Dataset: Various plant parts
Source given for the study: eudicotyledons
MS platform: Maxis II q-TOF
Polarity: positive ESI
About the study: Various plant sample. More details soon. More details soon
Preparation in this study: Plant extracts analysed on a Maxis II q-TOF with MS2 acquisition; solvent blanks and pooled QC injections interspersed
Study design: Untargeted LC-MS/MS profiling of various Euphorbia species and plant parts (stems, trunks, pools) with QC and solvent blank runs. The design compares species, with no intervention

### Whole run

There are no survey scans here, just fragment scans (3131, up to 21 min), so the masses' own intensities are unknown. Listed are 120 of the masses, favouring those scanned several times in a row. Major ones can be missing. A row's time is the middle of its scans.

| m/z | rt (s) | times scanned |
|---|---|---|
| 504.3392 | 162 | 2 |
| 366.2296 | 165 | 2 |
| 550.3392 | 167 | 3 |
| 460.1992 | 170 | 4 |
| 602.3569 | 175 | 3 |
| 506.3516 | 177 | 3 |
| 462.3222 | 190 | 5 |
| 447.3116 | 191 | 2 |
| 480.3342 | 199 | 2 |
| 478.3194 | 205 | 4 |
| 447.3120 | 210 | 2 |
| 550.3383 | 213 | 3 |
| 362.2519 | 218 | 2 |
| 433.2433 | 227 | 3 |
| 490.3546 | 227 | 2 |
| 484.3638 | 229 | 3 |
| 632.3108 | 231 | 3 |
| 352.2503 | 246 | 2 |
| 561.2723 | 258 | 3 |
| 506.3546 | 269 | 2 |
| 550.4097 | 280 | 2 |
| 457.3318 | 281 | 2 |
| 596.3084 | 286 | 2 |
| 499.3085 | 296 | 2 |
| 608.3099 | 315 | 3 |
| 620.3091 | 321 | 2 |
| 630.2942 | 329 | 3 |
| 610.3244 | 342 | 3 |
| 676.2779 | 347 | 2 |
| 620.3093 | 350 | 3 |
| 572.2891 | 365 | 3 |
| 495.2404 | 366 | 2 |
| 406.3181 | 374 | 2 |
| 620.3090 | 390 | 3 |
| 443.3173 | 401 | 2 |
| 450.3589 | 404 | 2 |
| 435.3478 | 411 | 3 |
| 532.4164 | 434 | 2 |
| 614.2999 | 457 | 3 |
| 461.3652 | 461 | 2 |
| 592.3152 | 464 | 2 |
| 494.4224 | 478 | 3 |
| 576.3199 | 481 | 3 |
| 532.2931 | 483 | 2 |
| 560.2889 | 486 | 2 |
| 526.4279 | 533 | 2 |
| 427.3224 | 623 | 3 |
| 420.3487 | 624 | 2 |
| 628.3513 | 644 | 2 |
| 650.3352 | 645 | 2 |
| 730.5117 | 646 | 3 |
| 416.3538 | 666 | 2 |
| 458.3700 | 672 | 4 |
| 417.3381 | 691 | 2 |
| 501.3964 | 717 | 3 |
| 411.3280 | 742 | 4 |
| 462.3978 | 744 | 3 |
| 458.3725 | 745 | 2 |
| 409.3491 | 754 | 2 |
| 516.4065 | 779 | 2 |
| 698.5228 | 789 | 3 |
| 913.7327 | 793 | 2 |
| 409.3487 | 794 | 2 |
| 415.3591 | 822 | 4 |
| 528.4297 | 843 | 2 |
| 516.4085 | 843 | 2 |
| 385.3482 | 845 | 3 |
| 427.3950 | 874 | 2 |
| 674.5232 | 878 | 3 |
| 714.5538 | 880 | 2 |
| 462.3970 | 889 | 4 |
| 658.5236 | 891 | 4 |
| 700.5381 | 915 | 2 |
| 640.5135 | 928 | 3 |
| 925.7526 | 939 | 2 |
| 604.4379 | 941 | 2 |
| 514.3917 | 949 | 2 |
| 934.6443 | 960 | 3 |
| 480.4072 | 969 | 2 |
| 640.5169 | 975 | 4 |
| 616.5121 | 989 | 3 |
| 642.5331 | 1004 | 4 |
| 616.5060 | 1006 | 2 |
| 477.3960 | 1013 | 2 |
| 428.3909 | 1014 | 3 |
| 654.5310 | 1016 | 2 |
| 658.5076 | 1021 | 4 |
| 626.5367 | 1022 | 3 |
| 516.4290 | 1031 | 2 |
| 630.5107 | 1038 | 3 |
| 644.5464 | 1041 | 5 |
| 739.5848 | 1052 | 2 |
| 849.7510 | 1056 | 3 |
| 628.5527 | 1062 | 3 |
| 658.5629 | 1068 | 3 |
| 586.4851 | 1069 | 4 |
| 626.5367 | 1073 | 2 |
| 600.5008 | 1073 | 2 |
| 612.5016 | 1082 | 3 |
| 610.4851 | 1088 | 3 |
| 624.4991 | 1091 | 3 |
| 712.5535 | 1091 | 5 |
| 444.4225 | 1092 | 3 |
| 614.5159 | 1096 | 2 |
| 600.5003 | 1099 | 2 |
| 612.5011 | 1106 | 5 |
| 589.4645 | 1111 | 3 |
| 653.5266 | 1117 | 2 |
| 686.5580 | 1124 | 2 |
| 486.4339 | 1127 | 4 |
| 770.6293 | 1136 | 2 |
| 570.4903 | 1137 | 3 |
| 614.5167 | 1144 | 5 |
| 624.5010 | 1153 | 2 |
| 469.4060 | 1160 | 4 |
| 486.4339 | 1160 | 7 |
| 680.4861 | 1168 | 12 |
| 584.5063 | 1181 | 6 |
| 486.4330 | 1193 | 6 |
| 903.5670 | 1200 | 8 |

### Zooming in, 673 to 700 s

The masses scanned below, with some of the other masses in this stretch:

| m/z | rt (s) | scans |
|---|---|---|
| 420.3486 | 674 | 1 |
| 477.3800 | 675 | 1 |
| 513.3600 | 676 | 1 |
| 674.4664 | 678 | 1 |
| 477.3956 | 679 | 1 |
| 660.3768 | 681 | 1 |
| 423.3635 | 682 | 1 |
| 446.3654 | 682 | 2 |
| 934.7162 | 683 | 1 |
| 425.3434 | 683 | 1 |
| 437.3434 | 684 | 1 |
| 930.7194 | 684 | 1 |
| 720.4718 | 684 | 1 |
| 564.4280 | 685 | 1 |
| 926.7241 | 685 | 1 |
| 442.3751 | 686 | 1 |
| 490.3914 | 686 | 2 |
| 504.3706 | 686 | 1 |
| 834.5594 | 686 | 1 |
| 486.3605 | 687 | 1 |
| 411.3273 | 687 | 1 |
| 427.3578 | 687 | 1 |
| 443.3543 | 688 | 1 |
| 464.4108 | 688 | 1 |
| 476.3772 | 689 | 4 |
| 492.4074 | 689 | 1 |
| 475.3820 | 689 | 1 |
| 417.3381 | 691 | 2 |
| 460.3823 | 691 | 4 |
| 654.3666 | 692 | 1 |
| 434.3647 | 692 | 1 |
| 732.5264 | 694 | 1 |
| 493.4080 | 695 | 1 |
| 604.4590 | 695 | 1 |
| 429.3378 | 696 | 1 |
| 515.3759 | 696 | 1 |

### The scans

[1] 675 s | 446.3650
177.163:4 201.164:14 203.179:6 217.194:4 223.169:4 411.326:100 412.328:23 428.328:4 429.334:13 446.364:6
Likely formula C28H44O3 ([M+NH4]+, ion C28H48NO3+). Confidence 0.94.
Fragment ions: 177.163 C13H21+; 201.164 C15H21+; 217.194 C16H25+; 223.169 C14H23O2+; 411.326 C28H43O2+ (loss of H2O + NH3); 429.334 C28H45O3+ (loss of NH3); 446.364 C28H48NO3+ precursor

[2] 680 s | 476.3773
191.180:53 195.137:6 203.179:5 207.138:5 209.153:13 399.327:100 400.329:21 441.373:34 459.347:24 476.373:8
Likely formula C29H46O4 ([M+NH4]+, ion C29H50NO4+). Confidence 0.94.
Candidates for C29H46O4 [M+NH4]+, with the chance of each: Cabraleahydroxylactone acetate, CC(=O)OC1CCC2(C)C(CCC3(C)C2CCC2C(C4(C)CCC(=O)O4)CCC23C)C1(C)C: 27%; none of these: 73%
Fragment ions: 195.137 C12H19O2+; 207.138 C13H19O2+; 209.153 C13H21O2+; 399.327 C27H43O2+ (loss of C2H7NO2); 459.347 C29H47O4+ (loss of NH3); 476.373 C29H50NO4+ precursor

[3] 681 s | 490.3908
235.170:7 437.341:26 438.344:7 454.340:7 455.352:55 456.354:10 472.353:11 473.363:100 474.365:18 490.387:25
Ion formula C30H52NO4+; adduct and structure open. Confidence 1.00.
Fragment ions: 235.170 C15H23O2+; 437.341 C30H45O2+ (loss of 2 H2O + NH3); 455.352 C30H47O3+ (loss of H2O + NH3); 472.353 C30H48O4+•; 473.363 C30H49O4+ (loss of NH3); 490.387 C30H52NO4+ precursor

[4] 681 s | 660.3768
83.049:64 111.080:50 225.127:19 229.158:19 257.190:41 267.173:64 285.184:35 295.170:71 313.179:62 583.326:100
Likely formula C36H50O10 ([M+NH4]+, ion C36H54NO10+). Confidence 0.96.
Fragment ions: 83.049 C5H7O+; 111.080 C7H11O+; 225.127 C16H17O+; 229.158 C16H21O+; 257.190 C18H25O+; 267.173 C19H23O+; 285.184 C19H25O2+; 295.170 C20H23O2+; 313.179 C20H25O3+; 583.326 C34H47O8+ (loss of C2H7NO2)

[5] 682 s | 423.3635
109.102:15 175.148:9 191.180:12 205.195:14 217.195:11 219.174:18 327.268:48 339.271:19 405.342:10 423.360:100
Tentative composition C30H47O+. Confidence 0.88.
Fragment ions: 109.102 C8H13+; 205.195 C15H25+; 217.195 C16H25+; 219.174 C15H23O+; 327.268 C23H35O+ (loss of C7H12); 423.360 C30H47O+ precursor

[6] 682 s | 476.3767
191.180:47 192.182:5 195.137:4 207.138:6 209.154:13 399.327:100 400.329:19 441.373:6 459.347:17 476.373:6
Likely formula C29H46O4 ([M+NH4]+, ion C29H50NO4+). Confidence 0.94.
Candidates for C29H46O4 [M+NH4]+, with the chance of each: Cabraleahydroxylactone acetate, CC(=O)OC1CCC2(C)C(CCC3(C)C2CCC2C(C4(C)CCC(=O)O4)CCC23C)C1(C)C: 27%; none of these: 73%
Fragment ions: 195.137 C12H19O2+; 207.138 C13H19O2+; 209.154 C13H21O2+; 399.327 C27H43O2+ (loss of C2H7NO2); 459.347 C29H47O4+ (loss of NH3); 476.373 C29H50NO4+ precursor

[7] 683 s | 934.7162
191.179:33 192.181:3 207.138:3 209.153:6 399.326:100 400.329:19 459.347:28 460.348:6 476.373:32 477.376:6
Likely formula C29H46O4 ([2M+NH4]+, ion C58H96NO8+). Another ion of the same compound would help confirm this. Confidence 0.87.
Fragment ions: 209.153 C13H21O2+; 399.326 C27H43O2+; 459.347 C29H47O4+; 476.373 C29H50NO4+

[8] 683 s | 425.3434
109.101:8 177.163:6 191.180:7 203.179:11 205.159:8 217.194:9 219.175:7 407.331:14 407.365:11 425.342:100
Ion formula C29H45O2+; adduct and structure open. Confidence 1.00.
Fragment ions: 109.101 C8H13+; 177.163 C13H21+; 205.159 C14H21O+; 217.194 C16H25+; 219.175 C15H23O+; 407.331 C29H43O+ (loss of H2O); 425.342 C29H45O2+ precursor

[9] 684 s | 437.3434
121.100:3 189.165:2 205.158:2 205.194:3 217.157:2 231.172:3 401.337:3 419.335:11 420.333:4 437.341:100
Tentative composition C30H45O2+.

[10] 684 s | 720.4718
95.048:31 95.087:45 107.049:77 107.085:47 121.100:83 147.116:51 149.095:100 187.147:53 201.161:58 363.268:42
Tentative composition C40H66NO10+. Confidence 0.58.
Fragment ions: 107.049 C7H7O+; 107.085 C8H11+; 147.116 C11H15+; 187.147 C14H19+; 363.268 C26H35O+

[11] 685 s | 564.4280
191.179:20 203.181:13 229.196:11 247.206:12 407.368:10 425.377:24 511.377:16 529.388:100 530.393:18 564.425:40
Likely formula C33H54O6 ([M+NH4]+, ion C33H58NO6+). Confidence 0.99.
Fragment ions: 229.196 C17H25+; 247.206 C17H27O+; 407.368 C30H47+; 425.377 C30H49O+; 511.377 C33H51O4+ (loss of 2 H2O + NH3); 529.388 C33H53O5+ (loss of H2O + NH3); 564.425 C33H58NO6+ precursor

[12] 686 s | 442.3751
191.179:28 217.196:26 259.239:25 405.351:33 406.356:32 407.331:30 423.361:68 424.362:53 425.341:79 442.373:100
Likely formula C30H48O2 ([M+H]+, ion C30H49O2+). What was isolated is the M+1 isotope of that ion. Confidence 0.71.

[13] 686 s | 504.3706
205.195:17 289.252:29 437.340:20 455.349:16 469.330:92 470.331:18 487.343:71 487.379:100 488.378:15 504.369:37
Likely formula C30H46O5 ([M+NH4]+, ion C30H50NO5+). Confidence 0.94.
Fragment ions: 205.195 C15H25+; 289.252 C20H33O+; 469.330 C30H45O4+ (loss of H2O + NH3); 487.343 C30H47O5+ (loss of NH3); 504.369 C30H50NO5+ precursor

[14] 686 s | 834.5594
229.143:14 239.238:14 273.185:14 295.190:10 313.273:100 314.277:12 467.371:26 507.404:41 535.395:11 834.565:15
No formula scored well. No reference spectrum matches.

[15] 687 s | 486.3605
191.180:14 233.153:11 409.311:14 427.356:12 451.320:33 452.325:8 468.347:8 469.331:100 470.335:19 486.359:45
Ion formula C30H48NO4+; adduct and structure open. Confidence 1.00.
Fragment ions: 233.153 C15H21O2+; 409.311 C28H41O2+ (loss of C2H7NO2); 427.356 C29H47O2+ (loss of CHNO2); 451.320 C30H43O3+ (loss of H2O + NH3); 468.347 C30H46NO3+ (loss of H2O); 469.331 C30H45O4+ (loss of NH3); 486.359 C30H48NO4+ precursor

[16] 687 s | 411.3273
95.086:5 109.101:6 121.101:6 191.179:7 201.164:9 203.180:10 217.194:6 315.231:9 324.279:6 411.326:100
Ion formula C28H43O2+; adduct and structure open. Confidence 0.97.
Fragment ions: 95.086 C7H11+; 109.101 C8H13+; 201.164 C15H21+; 217.194 C16H25+; 315.231 C21H31O2+ (loss of C7H12); 411.326 C28H43O2+ precursor

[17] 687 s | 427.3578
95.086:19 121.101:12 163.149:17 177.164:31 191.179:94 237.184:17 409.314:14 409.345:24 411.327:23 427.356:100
Likely formula C29H46O2 ([M+H]+, ion C29H47O2+). Confidence 0.81. Likely class: Prenol lipids.
Fragment ions: 95.086 C7H11+; 177.164 C13H21+; 237.184 C15H25O2+; 409.345 C29H45O+ (loss of H2O); 411.327 C28H43O2+ (loss of CH4); 427.356 C29H47O2+ precursor

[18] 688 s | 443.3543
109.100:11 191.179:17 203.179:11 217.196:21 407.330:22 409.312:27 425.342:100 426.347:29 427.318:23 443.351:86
Ion formula C29H47O3+; adduct and structure open. Confidence 1.00.
Fragment ions: 109.100 C8H13+; 217.196 C16H25+; 407.330 C29H43O+ (loss of 2 H2O); 409.312 C28H41O2+; 425.342 C29H45O2+ (loss of H2O); 427.318 C28H43O3+ (loss of CH4); 443.351 C29H47O3+ precursor

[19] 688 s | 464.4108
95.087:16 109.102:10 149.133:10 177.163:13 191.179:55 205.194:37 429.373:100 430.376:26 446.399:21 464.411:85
Ion formula C29H54NO3+; adduct and structure open. Confidence 0.96.
Fragment ions: 109.102 C8H13+; 177.163 C13H21+; 205.194 C15H25+; 429.373 C29H49O2+ (loss of H2O + NH3); 446.399 C29H52NO2+ (loss of H2O); 464.411 C29H54NO3+ precursor

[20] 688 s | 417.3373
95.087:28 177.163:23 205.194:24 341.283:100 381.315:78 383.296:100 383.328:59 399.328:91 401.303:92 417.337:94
Ion formula C27H45O3+; adduct and structure open. Confidence 0.98.
Fragment ions: 177.163 C13H21+; 205.194 C15H25+; 341.283 C24H37O+ (loss of C3H8O2); 381.315 C27H41O+ (loss of 2 H2O); 383.296 C26H39O2+; 399.328 C27H43O2+ (loss of H2O); 401.303 C26H41O3+ (loss of CH4); 417.337 C27H45O3+ precursor

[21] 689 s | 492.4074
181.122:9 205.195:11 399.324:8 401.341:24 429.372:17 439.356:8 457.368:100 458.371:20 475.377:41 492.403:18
Ion formula C30H54NO4+; adduct and structure open. Confidence 1.00.
Fragment ions: 181.122 C11H17O2+; 205.195 C15H25+; 399.324 C27H43O2+; 401.341 C27H45O2+ (loss of C3H9NO2); 429.372 C29H49O2+ (loss of CH5NO2); 439.356 C30H47O2+ (loss of 2 H2O + NH3); 457.368 C30H49O3+ (loss of H2O + NH3); 475.377 C30H51O4+ (loss of NH3); 492.403 C30H54NO4+ precursor

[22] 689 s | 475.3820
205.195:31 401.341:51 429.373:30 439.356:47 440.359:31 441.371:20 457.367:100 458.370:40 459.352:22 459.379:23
Tentative composition C30H51O4+. Confidence 0.85.
Fragment ions: 205.195 C15H25+; 401.341 C27H45O2+ (loss of C3H6O2); 429.373 C29H49O2+ (loss of CH2O2); 439.356 C30H47O2+ (loss of 2 H2O); 457.367 C30H49O3+ (loss of H2O)

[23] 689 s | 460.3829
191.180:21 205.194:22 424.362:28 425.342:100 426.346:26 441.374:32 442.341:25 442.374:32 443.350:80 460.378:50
Neutral losses: H2O + NH3 to 425.342. No formula scored well. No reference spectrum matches.

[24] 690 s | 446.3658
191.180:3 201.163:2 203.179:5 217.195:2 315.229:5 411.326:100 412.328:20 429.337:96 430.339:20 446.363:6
Ion formula C28H48NO3+; adduct and structure open. Confidence 1.00.
Fragment ions: 411.326 C28H43O2+ (loss of H2O + NH3); 429.337 C28H45O3+ (loss of NH3); 446.363 C28H48NO3+ precursor

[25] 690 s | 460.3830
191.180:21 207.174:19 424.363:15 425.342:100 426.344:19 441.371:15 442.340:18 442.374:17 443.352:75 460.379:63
Tentative composition C29H50NO3+. May be an in-source fragment. Confidence 0.51.
Fragment ions: 207.174 C14H23O+; 425.342 C29H45O2+ (loss of H2O + NH3); 443.352 C29H47O3+ (loss of NH3); 460.379 C29H50NO3+ precursor

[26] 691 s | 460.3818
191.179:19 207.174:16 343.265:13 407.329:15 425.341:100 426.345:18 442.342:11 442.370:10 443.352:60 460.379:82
Tentative composition C29H50NO3+. May be an in-source fragment. Confidence 0.70.
Fragment ions: 207.174 C14H23O+; 343.265 C23H35O2+; 407.329 C29H43O+ (loss of 2 H2O + NH3); 425.341 C29H45O2+ (loss of H2O + NH3); 442.342 C29H46O3+•; 442.370 C29H48NO2+ (loss of H2O); 443.352 C29H47O3+ (loss of NH3); 460.379 C29H50NO3+ precursor

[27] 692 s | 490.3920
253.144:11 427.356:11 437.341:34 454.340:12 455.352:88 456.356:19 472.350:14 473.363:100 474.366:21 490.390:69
Ion formula C30H52NO4+; adduct and structure open. Confidence 1.00.
Fragment ions: 253.144 C14H21O4+; 427.356 C29H47O2+ (loss of CH5NO2); 437.341 C30H45O2+ (loss of 2 H2O + NH3); 455.352 C30H47O3+ (loss of H2O + NH3); 473.363 C30H49O4+ (loss of NH3); 490.390 C30H52NO4+ precursor

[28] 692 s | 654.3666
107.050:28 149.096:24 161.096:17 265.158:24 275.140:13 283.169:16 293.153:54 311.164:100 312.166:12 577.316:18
Likely formula C37H48O9 ([M+NH4]+, ion C37H52NO9+). Confidence 1.00. Likely class: Prenol lipids.
Fragment ions: 107.050 C7H7O+; 149.096 C10H13O+; 161.096 C11H13O+; 265.158 C19H21O+; 283.169 C19H23O2+; 293.153 C20H21O2+; 311.164 C20H23O3+; 577.316 C35H45O7+ (loss of C2H7NO2)

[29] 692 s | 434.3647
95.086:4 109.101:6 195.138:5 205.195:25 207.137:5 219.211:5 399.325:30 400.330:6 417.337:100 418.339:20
Ion formula C27H48NO3+; adduct and structure open. Confidence 1.00.
Fragment ions: 95.086 C7H11+; 109.101 C8H13+; 195.138 C12H19O2+; 205.195 C15H25+; 207.137 C13H19O2+; 219.211 C16H27+; 399.325 C27H43O2+ (loss of H2O + NH3); 417.337 C27H45O3+ (loss of NH3)

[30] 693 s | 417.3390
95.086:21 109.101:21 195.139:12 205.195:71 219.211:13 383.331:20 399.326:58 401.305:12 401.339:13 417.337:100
Ion formula C27H45O3+; adduct and structure open. Confidence 0.97.
Fragment ions: 95.086 C7H11+; 109.101 C8H13+; 205.195 C15H25+; 219.211 C16H27+; 399.326 C27H43O2+ (loss of H2O); 401.305 C26H41O3+ (loss of CH4); 417.337 C27H45O3+ precursor

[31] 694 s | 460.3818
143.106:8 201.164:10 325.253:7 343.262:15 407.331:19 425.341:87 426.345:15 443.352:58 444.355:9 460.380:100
Level 4: C29H50NO3+.
Fragment ions: 143.106 C8H15O2+; 201.164 C15H21+; 343.262 C23H35O2+; 407.331 C29H43O+ (loss of 2 H2O + NH3); 425.341 C29H45O2+ (loss of H2O + NH3); 443.352 C29H47O3+ (loss of NH3); 460.380 C29H50NO3+ precursor

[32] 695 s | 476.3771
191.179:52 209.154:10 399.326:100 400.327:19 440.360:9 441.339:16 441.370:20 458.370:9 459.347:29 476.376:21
Ion formula C29H50NO4+; adduct and structure open. Confidence 0.94.
Fragment ions: 209.154 C13H21O2+; 399.326 C27H43O2+ (loss of C2H7NO2); 441.339 C29H45O3+ (loss of H2O + NH3); 459.347 C29H47O4+ (loss of NH3); 476.376 C29H50NO4+ precursor

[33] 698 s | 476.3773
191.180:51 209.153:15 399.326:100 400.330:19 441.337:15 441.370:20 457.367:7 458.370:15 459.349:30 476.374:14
Likely formula C29H46O4 ([M+NH4]+, ion C29H50NO4+). Confidence 0.93.
Candidates for C29H46O4 [M+NH4]+, with the chance of each: Cabraleahydroxylactone acetate, CC(=O)OC1CCC2(C)C(CCC3(C)C2CCC2C(C4(C)CCC(=O)O4)CCC23C)C1(C)C: 27%; none of these: 73%
Fragment ions: 209.153 C13H21O2+; 399.326 C27H43O2+ (loss of C2H7NO2); 441.337 C29H45O3+ (loss of H2O + NH3); 459.349 C29H47O4+ (loss of NH3); 476.374 C29H50NO4+ precursor

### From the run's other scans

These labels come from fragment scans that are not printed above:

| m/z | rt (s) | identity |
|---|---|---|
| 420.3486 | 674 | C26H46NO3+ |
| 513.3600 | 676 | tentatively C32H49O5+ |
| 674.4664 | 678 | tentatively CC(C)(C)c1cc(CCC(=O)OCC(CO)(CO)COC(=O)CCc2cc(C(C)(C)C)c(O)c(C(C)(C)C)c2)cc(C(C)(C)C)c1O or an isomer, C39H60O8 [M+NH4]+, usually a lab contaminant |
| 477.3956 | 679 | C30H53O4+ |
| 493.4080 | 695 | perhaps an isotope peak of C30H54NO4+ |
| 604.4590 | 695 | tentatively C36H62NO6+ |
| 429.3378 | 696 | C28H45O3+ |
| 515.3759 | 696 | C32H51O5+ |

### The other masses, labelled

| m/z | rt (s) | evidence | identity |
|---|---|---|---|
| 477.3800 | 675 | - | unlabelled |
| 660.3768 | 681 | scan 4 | probably C36H50O10 [M+NH4]+ |
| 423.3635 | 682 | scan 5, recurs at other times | tentatively C30H47O+ (perhaps background, or a peak's tail) |
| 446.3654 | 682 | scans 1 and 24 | probably C28H44O3 [M+NH4]+ |
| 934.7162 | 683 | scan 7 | probably C29H46O4 [2M+NH4]+ |
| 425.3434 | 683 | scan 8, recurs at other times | C29H45O2+ (perhaps background, or a peak's tail) |
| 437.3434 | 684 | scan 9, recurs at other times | tentatively C30H45O2+ (perhaps background, or a peak's tail) |
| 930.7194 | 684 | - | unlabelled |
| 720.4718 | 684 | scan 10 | tentatively C40H66NO10+ |
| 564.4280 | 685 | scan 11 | probably C33H54O6 [M+NH4]+ |
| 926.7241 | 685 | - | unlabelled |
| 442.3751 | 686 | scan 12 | perhaps an isotope peak of C30H49O2+ |
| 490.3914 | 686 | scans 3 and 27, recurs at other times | C30H52NO4+ (perhaps background, or a peak's tail) |
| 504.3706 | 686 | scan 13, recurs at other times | probably C30H46O5 [M+NH4]+ (perhaps background, or a peak's tail) |
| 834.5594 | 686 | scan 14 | unlabelled |
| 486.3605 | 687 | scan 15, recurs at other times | C30H48NO4+ (perhaps background, or a peak's tail) |
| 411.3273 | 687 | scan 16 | C28H43O2+ |
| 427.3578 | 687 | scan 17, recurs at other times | probably C29H46O2 [M+H]+ (perhaps background, or a peak's tail) |
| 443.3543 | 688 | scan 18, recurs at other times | C29H47O3+ (perhaps background, or a peak's tail) |
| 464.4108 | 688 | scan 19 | C29H54NO3+ |
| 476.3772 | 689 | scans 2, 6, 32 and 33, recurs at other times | probably C29H46O4 [M+NH4]+ (perhaps background, or a peak's tail) |
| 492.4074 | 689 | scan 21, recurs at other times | C30H54NO4+ (perhaps background, or a peak's tail) |
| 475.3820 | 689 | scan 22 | tentatively C30H51O4+ |
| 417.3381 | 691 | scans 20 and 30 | C27H45O3+ |
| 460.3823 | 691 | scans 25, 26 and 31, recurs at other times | tentatively C29H50NO3+ (perhaps background, or a peak's tail) |
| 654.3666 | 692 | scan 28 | probably C37H48O9 [M+NH4]+ |
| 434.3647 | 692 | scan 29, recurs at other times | C27H48NO3+ (perhaps background, or a peak's tail) |
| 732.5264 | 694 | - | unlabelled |